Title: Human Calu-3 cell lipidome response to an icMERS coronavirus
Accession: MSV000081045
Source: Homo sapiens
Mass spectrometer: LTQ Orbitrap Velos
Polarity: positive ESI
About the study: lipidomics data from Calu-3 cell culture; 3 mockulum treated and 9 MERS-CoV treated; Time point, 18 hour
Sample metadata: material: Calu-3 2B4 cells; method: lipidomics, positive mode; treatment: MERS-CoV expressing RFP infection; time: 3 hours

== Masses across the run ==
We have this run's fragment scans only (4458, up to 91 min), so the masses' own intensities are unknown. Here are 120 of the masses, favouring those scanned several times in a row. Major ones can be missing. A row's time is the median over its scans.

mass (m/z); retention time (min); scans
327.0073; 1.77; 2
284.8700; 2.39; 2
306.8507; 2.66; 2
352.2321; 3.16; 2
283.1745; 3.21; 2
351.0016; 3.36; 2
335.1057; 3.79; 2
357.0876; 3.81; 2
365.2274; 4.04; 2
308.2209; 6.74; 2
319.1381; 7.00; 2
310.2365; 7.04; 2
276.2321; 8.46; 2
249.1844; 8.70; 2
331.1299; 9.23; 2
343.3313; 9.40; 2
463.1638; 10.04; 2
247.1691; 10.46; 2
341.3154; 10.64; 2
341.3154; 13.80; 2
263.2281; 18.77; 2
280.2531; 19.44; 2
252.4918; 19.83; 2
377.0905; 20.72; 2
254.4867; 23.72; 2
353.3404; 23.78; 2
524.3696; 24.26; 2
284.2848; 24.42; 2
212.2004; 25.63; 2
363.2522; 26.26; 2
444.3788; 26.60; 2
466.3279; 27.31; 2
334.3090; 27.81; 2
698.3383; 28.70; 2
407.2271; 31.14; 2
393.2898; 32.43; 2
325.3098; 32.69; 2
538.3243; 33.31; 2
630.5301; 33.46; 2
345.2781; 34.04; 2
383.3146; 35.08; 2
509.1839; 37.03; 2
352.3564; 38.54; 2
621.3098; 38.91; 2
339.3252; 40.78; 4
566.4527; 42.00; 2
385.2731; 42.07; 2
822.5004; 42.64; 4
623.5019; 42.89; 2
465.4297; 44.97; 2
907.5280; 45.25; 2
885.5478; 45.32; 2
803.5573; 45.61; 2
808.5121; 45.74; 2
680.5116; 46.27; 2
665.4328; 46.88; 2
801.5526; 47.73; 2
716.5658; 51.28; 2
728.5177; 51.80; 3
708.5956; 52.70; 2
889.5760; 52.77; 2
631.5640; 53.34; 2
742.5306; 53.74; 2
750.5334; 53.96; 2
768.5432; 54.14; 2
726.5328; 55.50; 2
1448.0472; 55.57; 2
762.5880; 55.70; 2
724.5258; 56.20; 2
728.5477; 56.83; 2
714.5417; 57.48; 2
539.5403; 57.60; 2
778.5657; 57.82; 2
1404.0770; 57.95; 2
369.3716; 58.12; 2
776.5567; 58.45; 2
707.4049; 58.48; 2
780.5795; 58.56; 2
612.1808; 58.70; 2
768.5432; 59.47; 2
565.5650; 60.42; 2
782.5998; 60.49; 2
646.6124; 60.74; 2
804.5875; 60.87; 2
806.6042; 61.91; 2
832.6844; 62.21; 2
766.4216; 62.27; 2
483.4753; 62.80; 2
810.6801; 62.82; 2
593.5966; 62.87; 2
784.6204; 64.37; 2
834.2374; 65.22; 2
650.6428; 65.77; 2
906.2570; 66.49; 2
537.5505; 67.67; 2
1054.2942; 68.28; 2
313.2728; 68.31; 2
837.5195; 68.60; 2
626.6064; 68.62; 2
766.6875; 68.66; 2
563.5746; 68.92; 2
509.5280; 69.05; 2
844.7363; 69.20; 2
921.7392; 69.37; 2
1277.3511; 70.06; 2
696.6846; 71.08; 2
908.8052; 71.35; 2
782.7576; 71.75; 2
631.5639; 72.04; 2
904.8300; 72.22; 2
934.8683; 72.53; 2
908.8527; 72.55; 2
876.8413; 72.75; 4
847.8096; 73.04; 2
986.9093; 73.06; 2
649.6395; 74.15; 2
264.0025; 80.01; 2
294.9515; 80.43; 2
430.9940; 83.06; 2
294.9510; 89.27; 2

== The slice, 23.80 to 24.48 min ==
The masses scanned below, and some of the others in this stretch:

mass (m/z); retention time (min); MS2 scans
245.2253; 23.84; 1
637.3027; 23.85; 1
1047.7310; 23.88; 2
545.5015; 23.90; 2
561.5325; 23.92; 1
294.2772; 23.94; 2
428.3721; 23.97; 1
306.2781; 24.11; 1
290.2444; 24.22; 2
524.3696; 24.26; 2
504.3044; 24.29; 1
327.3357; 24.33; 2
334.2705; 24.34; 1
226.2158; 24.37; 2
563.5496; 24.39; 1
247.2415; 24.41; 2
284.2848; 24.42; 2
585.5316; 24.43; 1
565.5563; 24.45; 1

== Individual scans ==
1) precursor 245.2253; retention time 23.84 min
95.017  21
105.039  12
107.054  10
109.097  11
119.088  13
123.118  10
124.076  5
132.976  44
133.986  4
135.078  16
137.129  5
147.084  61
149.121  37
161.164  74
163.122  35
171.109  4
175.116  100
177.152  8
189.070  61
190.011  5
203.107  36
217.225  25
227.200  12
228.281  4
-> Unassigned.

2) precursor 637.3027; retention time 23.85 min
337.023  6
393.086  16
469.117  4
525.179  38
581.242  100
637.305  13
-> Precursor loses C4H8 to 581.242. Ranked ion formulas (unconfirmed): C27H50NaO15+ 0.73. The first would be C27H50O15 as [M+Na]+. Assuming C27H50NaO15+: fragments: 581.242 C23H42NaO15+, 525.179 C19H34NaO15+, 469.117 C15H26NaO15+, 393.086 C11H21O15+.

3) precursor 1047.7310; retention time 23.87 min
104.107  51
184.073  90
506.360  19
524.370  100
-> The ion is C52H109N2O14P2+. Likely class: Glycerophospholipids.
Fragment ions: m/z 104.107 C5H14NO+; m/z 184.073 C5H15NO4P+; m/z 506.360 C26H53NO6P+

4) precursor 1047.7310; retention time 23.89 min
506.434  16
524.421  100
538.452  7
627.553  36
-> The ion is C52H109N2O14P2+. This scan alone may not settle the call. Much of the strong signal is not assigned to this ion.

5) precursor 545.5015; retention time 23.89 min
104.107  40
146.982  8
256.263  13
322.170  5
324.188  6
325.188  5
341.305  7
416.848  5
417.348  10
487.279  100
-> Tentative composition C33H66N2NaO2+. This ion alone may not settle the call. Much of the strong signal is not assigned to this ion.

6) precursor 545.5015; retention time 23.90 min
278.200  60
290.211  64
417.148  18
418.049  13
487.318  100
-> Tentative composition C33H66N2NaO2+. This ion alone may not settle the call.

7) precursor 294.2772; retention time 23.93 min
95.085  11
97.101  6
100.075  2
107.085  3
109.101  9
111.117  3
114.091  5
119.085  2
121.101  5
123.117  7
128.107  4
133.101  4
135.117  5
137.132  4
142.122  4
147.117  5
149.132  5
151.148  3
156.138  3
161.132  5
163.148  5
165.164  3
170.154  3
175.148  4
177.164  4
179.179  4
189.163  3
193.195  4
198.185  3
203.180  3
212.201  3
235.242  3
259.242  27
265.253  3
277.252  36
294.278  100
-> Likely the lipid FA 19:2 amide (C19H35NO, [M+H]+).
Fragment ions: m/z 95.085 C7H11+; m/z 97.101 C7H13+; m/z 100.075 C5H10NO+; m/z 107.085 C8H11+; m/z 109.101 C8H13+; m/z 111.117 C8H15+; m/z 114.091 C6H12NO+; m/z 119.085 C9H11+; m/z 121.101 C9H13+; m/z 123.117 C9H15+; m/z 128.107 C7H14NO+; m/z 133.101 C10H13+; m/z 135.117 C10H15+; m/z 137.132 C10H17+; m/z 142.122 C8H16NO+; m/z 147.117 C11H15+; m/z 149.132 C11H17+; m/z 151.148 C11H19+; m/z 156.138 C9H18NO+; m/z 161.132 C12H17+; m/z 163.148 C12H19+; m/z 165.164 C12H21+; m/z 170.154 C10H20NO+; m/z 177.164 C13H21+; m/z 179.179 C13H23+; m/z 193.195 C14H25+; m/z 198.185 C12H24NO+; m/z 212.201 C13H26NO+; m/z 235.242 C17H31+; m/z 259.242 C19H31+; m/z 265.253 C18H33O+; m/z 277.252 C19H33O+; m/z 294.278 C19H36NO+ precursor

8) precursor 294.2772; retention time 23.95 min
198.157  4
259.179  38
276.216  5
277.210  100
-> Tentative composition C19H36NO+. This scan alone may not settle the call. Much of the strong signal is not assigned to this ion.

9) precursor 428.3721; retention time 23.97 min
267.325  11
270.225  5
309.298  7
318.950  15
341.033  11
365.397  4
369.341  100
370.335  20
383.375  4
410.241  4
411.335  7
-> Tentative composition C25H50NO4+.

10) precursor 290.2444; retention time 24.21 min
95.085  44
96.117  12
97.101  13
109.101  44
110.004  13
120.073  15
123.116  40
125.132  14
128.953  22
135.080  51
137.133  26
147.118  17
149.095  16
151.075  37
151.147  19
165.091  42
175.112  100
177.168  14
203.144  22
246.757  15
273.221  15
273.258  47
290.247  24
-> Tentative composition C17H33NNaO+. This ion alone may not settle the call.

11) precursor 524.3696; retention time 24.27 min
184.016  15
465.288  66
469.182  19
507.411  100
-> Tentative composition C26H55NO7P+. Much of the strong signal is not assigned to this ion.

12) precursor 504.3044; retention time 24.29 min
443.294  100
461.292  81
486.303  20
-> Tentative composition C23H48NNaO7P+. This scan alone may not settle the call.

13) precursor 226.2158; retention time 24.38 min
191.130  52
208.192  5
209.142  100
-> The ion is C14H28NO+. This scan alone may not settle the call. Much of the strong signal is not assigned to this ion.

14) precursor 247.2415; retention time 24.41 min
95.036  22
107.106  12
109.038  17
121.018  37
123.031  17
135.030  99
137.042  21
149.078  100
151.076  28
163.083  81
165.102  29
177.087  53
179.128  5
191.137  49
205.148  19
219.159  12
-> Unknown.

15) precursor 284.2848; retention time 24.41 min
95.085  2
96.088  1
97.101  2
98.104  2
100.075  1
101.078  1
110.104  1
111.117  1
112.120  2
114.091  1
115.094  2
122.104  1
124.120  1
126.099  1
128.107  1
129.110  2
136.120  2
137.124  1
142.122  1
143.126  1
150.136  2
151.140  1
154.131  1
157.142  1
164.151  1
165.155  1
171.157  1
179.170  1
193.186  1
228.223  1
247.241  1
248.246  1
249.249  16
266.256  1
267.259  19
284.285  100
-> Precursor loses NH3 to 267.259, H2O + NH3 to 249.249.

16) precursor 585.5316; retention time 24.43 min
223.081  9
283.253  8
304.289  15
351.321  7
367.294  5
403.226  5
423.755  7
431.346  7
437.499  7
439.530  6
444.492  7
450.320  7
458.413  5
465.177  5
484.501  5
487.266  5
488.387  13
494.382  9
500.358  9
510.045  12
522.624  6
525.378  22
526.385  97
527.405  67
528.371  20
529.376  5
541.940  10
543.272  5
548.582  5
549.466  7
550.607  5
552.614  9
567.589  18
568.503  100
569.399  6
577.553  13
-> Tentative composition C36H70N2NaO2+. This ion alone may not settle the call.

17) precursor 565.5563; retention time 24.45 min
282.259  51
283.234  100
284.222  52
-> Tentative composition C36H71N2O2+. The selected precursor is its M+2 isotope peak.

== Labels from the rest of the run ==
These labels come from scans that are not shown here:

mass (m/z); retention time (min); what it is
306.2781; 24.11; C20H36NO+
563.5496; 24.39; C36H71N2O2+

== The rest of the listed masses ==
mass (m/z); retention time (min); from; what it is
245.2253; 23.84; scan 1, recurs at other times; not assigned (perhaps background, or a peak's tail)
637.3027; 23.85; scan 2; not assigned
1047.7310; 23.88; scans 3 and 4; C52H109N2O14P2+
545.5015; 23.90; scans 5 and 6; tentatively C33H66N2NaO2+ (the spectrum may be mixed)
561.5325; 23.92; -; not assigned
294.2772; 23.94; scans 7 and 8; likely FA 19:2 amide, C19H35NO [M+H]+
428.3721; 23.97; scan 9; tentatively C25H50NO4+
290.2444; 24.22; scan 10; tentatively C17H33NNaO+
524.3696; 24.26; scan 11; tentatively C26H55NO7P+ (the spectrum may be mixed)
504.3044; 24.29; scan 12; tentatively C23H48NNaO7P+
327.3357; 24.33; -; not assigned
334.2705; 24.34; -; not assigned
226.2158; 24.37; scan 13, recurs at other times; probably C14H28NO+ (the spectrum may be mixed) (perhaps background, or a peak's tail)
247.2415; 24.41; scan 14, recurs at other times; not assigned (perhaps background, or a peak's tail)
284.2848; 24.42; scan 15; not assigned
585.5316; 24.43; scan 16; tentatively C36H70N2NaO2+
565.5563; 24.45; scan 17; perhaps an isotope peak of C36H71N2O2+